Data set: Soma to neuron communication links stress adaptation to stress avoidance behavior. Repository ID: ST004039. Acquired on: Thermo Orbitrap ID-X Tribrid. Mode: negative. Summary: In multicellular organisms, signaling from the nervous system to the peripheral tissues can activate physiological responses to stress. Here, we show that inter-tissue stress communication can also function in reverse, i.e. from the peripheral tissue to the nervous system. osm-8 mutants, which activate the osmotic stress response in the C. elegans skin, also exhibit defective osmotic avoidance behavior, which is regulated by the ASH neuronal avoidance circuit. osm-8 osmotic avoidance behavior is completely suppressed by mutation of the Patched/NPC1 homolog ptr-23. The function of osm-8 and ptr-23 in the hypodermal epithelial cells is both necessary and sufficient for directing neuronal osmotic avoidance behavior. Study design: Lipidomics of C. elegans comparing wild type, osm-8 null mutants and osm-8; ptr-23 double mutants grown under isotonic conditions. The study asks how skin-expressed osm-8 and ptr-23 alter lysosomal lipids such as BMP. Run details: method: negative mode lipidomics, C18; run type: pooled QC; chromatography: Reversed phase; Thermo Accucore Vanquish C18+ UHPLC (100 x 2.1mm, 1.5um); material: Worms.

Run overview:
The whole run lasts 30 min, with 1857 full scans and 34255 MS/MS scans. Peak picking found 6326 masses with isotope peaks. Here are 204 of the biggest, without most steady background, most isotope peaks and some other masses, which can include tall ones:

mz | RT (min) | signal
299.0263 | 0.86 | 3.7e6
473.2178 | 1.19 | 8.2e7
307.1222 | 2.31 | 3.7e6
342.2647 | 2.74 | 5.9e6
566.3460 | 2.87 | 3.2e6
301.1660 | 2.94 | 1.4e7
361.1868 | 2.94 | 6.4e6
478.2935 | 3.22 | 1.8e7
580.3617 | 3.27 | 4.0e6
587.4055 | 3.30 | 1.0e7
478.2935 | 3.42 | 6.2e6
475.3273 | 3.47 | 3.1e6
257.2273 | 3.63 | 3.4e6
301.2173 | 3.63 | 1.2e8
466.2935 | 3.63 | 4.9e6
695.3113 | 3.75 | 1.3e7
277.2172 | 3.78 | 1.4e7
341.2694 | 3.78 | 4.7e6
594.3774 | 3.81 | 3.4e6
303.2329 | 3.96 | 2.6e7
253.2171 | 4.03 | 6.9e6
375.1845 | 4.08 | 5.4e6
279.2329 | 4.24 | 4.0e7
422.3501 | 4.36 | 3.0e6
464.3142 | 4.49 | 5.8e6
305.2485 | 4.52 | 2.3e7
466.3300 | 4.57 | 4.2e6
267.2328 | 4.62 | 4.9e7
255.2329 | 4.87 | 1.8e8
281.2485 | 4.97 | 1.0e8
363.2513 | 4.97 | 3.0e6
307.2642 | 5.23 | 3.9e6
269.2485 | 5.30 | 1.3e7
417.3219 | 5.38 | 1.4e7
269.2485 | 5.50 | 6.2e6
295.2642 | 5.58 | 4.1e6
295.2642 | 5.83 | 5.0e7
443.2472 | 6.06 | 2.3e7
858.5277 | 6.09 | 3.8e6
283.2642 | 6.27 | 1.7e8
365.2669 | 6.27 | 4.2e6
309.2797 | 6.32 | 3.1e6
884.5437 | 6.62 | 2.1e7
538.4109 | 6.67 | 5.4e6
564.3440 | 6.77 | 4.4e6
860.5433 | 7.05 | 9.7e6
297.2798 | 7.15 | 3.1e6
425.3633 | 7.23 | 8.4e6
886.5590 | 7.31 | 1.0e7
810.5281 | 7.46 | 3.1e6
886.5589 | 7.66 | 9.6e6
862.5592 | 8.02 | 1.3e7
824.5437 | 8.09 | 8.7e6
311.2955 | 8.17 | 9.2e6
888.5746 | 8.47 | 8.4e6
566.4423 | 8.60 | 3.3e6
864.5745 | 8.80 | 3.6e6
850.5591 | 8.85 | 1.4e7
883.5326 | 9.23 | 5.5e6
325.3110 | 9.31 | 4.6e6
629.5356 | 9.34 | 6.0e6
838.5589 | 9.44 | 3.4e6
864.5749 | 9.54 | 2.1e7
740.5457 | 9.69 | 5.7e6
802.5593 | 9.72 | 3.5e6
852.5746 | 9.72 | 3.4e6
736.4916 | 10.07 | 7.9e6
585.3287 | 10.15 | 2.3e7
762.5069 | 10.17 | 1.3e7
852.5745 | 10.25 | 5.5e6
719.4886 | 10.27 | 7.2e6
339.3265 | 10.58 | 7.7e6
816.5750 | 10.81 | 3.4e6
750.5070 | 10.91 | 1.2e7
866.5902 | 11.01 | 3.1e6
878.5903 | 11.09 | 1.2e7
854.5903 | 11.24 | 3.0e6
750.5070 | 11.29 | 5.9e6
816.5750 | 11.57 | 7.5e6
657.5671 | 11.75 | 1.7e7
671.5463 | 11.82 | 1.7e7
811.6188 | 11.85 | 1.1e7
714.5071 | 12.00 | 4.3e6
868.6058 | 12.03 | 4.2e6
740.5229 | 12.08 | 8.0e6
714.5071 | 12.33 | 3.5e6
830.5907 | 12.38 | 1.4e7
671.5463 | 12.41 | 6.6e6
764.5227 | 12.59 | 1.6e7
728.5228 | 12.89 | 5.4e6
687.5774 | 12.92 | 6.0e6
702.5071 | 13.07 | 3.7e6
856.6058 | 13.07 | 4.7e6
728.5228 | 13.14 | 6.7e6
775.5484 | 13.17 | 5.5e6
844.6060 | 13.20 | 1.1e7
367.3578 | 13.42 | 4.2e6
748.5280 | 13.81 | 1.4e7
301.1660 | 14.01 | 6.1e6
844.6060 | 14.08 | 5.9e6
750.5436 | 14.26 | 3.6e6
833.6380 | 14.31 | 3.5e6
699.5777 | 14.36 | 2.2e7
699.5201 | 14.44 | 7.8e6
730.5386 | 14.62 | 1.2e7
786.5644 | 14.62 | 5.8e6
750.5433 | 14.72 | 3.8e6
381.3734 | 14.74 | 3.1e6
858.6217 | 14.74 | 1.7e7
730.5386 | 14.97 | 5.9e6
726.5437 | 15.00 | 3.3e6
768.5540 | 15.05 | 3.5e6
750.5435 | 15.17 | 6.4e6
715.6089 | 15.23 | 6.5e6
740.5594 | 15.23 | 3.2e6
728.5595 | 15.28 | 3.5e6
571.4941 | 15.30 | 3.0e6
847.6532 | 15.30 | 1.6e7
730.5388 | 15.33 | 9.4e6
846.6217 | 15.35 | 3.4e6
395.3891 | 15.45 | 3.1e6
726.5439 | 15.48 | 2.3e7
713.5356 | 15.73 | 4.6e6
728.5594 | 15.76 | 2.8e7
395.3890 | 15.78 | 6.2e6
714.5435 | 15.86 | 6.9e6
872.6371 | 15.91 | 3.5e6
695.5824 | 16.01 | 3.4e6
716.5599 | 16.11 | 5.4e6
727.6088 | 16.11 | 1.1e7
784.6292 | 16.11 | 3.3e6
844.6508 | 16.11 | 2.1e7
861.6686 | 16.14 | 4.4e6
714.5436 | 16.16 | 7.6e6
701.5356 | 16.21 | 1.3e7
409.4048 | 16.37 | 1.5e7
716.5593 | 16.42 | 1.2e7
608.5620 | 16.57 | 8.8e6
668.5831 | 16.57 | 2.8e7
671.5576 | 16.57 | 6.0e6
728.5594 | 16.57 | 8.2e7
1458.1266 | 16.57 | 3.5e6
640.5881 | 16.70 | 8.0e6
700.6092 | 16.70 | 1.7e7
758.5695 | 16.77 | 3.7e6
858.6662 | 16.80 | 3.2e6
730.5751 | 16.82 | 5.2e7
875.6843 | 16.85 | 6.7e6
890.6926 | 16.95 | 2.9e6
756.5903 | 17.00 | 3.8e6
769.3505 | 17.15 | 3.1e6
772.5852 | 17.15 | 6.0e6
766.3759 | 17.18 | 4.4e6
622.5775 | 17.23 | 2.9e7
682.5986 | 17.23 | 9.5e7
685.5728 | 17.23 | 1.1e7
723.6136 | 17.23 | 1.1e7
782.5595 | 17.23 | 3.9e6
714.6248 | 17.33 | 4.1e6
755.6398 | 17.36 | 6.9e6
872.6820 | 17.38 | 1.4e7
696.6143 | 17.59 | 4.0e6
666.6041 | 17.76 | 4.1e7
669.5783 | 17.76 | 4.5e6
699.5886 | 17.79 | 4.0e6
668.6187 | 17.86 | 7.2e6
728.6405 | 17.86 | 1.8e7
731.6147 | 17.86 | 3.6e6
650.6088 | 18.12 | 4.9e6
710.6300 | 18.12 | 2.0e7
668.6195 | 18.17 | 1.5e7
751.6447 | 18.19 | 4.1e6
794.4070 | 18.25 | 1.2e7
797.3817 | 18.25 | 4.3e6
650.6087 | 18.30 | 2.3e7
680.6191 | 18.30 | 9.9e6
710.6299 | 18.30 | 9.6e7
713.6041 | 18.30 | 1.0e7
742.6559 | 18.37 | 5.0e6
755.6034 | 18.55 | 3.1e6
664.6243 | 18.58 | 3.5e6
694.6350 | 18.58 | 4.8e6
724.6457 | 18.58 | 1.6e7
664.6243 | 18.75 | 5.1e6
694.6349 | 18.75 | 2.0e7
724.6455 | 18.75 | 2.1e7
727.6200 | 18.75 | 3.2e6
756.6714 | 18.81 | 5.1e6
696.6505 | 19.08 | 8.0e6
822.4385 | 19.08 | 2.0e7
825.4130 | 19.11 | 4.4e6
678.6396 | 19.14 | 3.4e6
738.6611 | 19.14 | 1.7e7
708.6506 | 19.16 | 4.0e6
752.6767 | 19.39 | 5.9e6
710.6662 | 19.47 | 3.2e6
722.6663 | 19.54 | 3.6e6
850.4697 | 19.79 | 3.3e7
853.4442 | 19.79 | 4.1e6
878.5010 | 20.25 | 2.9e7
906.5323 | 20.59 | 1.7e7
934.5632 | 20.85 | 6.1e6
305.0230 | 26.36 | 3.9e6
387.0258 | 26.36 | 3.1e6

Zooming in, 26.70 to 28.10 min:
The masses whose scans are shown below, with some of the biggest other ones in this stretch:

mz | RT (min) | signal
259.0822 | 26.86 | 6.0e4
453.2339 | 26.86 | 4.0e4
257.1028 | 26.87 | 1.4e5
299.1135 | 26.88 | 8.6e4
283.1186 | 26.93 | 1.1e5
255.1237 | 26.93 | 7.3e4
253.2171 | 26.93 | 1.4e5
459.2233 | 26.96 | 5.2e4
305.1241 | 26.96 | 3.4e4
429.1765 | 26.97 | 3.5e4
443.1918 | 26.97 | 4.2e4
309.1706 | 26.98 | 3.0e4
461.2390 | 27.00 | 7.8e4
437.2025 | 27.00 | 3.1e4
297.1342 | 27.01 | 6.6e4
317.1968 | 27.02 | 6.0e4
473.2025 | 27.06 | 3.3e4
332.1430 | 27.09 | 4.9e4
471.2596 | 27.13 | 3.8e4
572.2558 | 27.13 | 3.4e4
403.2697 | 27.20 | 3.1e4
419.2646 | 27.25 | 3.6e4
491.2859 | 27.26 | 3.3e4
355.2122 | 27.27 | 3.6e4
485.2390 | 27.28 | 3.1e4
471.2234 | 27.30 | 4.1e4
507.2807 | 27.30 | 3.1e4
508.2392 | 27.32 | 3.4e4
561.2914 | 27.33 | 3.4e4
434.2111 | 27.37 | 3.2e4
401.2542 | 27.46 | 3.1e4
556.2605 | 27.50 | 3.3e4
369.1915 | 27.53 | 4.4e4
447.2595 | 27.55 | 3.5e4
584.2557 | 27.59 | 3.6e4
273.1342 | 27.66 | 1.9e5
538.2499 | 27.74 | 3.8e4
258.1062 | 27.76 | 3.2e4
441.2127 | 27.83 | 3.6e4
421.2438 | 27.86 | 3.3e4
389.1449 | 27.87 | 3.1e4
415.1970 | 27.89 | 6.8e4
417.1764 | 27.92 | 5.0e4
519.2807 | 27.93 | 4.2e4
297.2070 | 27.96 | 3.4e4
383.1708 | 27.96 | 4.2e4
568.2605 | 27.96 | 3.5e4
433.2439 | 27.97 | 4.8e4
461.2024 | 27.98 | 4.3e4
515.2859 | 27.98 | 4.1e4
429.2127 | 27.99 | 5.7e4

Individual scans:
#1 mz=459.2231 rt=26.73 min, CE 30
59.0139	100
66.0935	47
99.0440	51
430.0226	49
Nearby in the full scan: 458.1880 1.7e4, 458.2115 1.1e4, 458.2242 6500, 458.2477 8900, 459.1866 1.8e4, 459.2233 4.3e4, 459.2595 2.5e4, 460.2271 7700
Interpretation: Ion formula probably C22H35O10-. The spectrum may be mixed.

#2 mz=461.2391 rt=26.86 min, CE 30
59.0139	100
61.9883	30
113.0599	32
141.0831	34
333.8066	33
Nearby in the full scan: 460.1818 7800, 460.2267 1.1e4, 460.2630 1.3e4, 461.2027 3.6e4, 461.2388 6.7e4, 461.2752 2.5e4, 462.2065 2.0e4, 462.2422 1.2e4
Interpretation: Composition C22H37O10-; not identified further. This scan alone may not settle the call. The spectrum may be mixed.
Peak formulas, by exact mass:
- 59.0139 C2H3O2-
- 113.0599 C6H9O2-

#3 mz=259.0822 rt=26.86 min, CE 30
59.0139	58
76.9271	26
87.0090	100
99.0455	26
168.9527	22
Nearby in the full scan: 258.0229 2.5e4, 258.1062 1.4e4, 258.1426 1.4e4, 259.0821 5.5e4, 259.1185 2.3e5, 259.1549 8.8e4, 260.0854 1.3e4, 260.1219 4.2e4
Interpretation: Ion formula probably C11H15O7-. The spectrum may be mixed.
Peak formulas, by exact mass:
- 59.0139 C2H3O2-
- 87.0090 C3H3O3-
- 99.0455 C5H7O2-
Structure candidates, most likely first:
- CC(=O)C1(O)OC(C)C(O)(C(C)=O)C1(O)C(C)=O as [M-H]-, p=0.18
- CC(=O)OC1C(C)OC(O)(C(C)=O)C1(O)C(C)=O as [M-H]-, p=0.10
- 5,5-diacetyl-2,3,4-trihydroxy-6-oxoheptanal, CC(=O)C(C(C)=O)(C(C)=O)C(O)C(O)C(O)C=O as [M-H]-, p=0.08
- prop-2-enyl 2-(2-oxo-2-prop-2-enoxyethoxy)acetate, C=CCOC(=O)COCC(=O)OCC=C as [M+HCOO]-, p=0.04
- something else, p=0.60

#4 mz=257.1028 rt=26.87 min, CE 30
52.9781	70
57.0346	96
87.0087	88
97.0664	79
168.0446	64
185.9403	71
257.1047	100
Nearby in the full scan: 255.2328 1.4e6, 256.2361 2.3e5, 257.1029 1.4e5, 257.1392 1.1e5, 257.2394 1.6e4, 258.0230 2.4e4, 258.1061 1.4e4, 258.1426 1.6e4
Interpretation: Ion formula probably C12H17O6-. The spectrum may be mixed.
Peak formulas, by exact mass:
- 57.0346 C3H5O-
- 87.0087 C3H3O3-
- 97.0664 C6H9O-
- 257.1047 precursor

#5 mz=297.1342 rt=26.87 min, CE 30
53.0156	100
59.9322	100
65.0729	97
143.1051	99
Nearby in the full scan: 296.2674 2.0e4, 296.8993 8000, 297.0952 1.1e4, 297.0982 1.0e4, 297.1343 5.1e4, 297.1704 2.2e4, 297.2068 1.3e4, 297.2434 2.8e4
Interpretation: Ion formula probably C15H21O6-. This scan alone may not settle the call. Some main peaks are unassigned, so the spectrum may be mixed. The spectrum may be mixed.

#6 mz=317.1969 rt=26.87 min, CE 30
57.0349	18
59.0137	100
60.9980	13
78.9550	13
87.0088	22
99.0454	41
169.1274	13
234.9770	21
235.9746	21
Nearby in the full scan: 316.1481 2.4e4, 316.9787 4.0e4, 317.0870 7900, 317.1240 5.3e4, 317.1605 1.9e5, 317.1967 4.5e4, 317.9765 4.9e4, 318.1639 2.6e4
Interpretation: Ion formula probably C16H29O6-. The spectrum may be mixed.
Peak formulas, by exact mass:
- 57.0349 C3H5O-
- 59.0137 C2H3O2-
- 87.0088 C3H3O3-
- 99.0454 C5H7O2-

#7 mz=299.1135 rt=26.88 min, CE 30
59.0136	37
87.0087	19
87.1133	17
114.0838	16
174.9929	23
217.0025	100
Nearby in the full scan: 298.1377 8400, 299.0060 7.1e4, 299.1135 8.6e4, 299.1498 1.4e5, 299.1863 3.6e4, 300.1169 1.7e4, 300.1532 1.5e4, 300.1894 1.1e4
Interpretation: Ion formula probably C14H19O7-. This ion alone may not settle the call. Some main peaks are unassigned, so the spectrum may be mixed. The spectrum may be mixed.

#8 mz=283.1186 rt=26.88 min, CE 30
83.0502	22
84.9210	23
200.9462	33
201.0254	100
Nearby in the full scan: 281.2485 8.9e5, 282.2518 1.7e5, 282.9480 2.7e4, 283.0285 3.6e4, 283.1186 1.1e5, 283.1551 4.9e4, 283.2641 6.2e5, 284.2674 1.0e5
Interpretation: Ion formula probably C14H19O6-. This ion alone may not settle the call. The spectrum may be mixed.

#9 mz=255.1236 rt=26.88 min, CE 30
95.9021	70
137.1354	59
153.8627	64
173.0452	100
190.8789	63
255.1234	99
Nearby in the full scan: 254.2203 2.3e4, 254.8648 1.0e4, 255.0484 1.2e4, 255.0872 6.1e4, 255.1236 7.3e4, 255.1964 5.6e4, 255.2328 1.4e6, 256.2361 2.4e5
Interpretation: Ion formula probably C13H19O5-. This scan alone may not settle the call. The spectrum may be mixed.

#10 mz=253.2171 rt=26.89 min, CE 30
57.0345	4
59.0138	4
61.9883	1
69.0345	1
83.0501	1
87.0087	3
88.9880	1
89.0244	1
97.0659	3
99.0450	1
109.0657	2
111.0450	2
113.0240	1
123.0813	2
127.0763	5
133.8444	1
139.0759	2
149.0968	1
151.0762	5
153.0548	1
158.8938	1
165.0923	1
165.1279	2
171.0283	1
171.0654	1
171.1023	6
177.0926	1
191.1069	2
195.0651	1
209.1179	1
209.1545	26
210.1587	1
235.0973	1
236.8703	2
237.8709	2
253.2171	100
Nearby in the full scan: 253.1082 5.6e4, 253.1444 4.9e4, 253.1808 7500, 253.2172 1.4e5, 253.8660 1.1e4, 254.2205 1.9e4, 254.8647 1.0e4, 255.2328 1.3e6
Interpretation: Likely formula C16H30O2 ([M-H]-, ion C16H29O2-). The spectrum may be mixed.
Peak formulas, by exact mass:
- 57.0345 C3H5O-
- 59.0138 C2H3O2-
- 69.0345 C4H5O-
- 97.0659 C6H9O-
- 109.0657 C7H9O-
- 111.0450 C6H7O2-
- 123.0813 C8H11O-
- 127.0763 C7H11O2-
- 139.0759 C8H11O2-
- 165.1279 C11H17O-
- 209.1545 C13H21O2-
- 253.2171 precursor

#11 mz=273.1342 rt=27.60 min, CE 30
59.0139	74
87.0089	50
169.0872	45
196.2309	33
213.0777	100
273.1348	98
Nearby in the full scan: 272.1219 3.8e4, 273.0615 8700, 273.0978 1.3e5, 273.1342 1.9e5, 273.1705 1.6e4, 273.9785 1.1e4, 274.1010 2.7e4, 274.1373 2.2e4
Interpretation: Ion formula probably C13H21O6-.
Peak formulas, by exact mass:
- 59.0139 C2H3O2-
- 87.0089 C3H3O3-
- 169.0872 C9H13O3-
- 213.0777 C10H13O5-
- 273.1348 precursor

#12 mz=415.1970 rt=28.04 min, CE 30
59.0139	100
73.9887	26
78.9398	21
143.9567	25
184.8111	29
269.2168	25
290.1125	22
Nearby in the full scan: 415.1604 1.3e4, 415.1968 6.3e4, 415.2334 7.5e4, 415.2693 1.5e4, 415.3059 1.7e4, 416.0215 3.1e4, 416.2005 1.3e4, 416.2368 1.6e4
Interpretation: Ion formula probably C20H31O9-. This scan alone may not settle the call. Some main peaks are unassigned, so the spectrum may be mixed. The spectrum may be mixed.

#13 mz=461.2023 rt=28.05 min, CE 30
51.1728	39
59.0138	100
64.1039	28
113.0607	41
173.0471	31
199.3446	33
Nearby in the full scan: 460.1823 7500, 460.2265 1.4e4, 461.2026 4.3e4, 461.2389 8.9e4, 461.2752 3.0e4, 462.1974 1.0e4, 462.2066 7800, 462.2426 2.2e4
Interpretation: Ion formula probably C21H33O11-. The spectrum may be mixed.
Peak formulas, by exact mass:
- 59.0138 C2H3O2-
- 113.0607 C6H9O2-

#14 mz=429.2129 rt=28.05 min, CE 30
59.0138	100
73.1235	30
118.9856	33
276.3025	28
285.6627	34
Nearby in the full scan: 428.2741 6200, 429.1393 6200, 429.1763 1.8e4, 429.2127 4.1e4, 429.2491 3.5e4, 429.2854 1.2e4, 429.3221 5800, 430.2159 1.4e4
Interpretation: Ion formula probably C21H33O9-. This scan alone may not settle the call. Some main peaks are unassigned, so the spectrum may be mixed. The spectrum may be mixed.

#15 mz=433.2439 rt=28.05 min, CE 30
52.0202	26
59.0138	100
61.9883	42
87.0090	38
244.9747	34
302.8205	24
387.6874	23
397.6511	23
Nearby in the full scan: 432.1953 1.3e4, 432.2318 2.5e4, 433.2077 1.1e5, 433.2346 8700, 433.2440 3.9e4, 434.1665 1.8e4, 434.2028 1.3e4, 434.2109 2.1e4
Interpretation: Ion formula probably C21H37O9-. This scan alone may not settle the call. Some main peaks are unassigned, so the spectrum may be mixed. The spectrum may be mixed.

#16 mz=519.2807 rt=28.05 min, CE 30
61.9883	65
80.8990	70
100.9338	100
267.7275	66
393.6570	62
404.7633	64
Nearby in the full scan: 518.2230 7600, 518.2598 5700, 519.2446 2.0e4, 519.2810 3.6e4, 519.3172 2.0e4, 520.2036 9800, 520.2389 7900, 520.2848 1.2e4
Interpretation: Ion formula probably C25H43O11-. This ion alone may not settle the call. Some main peaks are unassigned, so the spectrum may be mixed. The spectrum may be mixed.

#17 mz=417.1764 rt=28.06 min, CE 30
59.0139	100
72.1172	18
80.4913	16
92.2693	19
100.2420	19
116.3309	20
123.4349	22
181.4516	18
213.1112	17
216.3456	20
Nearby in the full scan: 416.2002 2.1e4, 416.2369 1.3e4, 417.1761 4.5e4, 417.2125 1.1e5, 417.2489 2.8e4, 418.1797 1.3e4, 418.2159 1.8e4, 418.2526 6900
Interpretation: Composition C19H29O10-; not identified further. This scan alone may not settle the call. Some main peaks are unassigned, so the spectrum may be mixed. The spectrum may be mixed.

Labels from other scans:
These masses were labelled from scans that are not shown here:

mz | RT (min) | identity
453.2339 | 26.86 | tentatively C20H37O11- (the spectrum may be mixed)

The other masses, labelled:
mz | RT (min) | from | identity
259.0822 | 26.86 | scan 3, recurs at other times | tentatively C11H15O7- (the spectrum may be mixed) (perhaps background, or a peak's tail)
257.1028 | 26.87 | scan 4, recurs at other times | tentatively C12H17O6- (the spectrum may be mixed) (perhaps background, or a peak's tail)
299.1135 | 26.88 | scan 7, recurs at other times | tentatively C14H19O7- (the spectrum may be mixed) (perhaps background, or a peak's tail)
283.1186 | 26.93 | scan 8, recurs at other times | tentatively C14H19O6- (the spectrum may be mixed) (perhaps background, or a peak's tail)
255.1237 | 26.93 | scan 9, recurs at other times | tentatively C13H19O5- (the spectrum may be mixed) (perhaps background, or a peak's tail)
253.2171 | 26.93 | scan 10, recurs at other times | probably C16H30O2 [M-H]- (the spectrum may be mixed) (perhaps background, or a peak's tail)
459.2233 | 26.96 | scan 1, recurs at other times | tentatively C22H35O10- (the spectrum may be mixed) (perhaps background, or a peak's tail)
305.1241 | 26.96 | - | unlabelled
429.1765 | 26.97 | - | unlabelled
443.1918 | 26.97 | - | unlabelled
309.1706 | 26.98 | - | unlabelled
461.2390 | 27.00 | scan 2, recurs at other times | probably C22H37O10- (the spectrum may be mixed) (perhaps background, or a peak's tail)
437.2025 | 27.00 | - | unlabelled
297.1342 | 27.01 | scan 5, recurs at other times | tentatively C15H21O6- (the spectrum may be mixed) (perhaps background, or a peak's tail)
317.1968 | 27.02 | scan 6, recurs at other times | tentatively C16H29O6- (the spectrum may be mixed) (perhaps background, or a peak's tail)
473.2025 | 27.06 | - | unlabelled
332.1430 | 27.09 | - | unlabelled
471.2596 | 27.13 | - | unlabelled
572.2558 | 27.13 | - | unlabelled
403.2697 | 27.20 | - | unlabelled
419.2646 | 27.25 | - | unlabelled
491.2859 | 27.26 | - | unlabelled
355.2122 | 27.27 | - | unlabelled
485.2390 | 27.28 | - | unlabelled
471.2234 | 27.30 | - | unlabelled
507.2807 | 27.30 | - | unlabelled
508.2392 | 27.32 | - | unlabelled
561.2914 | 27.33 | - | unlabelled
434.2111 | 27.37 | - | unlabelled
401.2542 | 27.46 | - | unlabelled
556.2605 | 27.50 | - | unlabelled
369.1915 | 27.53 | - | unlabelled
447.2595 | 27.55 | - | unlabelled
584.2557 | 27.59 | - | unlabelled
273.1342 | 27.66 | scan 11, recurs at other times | tentatively C13H21O6- (perhaps background, or a peak's tail)
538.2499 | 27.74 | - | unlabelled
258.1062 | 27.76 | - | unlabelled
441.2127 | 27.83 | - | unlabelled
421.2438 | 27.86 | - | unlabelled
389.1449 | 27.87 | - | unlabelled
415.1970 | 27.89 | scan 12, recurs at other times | tentatively C20H31O9- (the spectrum may be mixed) (perhaps background, or a peak's tail)
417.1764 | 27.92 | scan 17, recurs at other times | probably C19H29O10- (the spectrum may be mixed) (perhaps background, or a peak's tail)
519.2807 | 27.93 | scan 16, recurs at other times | tentatively C25H43O11- (the spectrum may be mixed) (perhaps background, or a peak's tail)
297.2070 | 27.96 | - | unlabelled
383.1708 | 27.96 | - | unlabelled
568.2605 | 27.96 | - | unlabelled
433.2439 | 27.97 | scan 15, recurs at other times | tentatively C21H37O9- (the spectrum may be mixed) (perhaps background, or a peak's tail)
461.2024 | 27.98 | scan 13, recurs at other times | tentatively C21H33O11- (the spectrum may be mixed) (perhaps background, or a peak's tail)
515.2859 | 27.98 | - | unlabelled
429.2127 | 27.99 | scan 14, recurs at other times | tentatively C21H33O9- (the spectrum may be mixed) (perhaps background, or a peak's tail)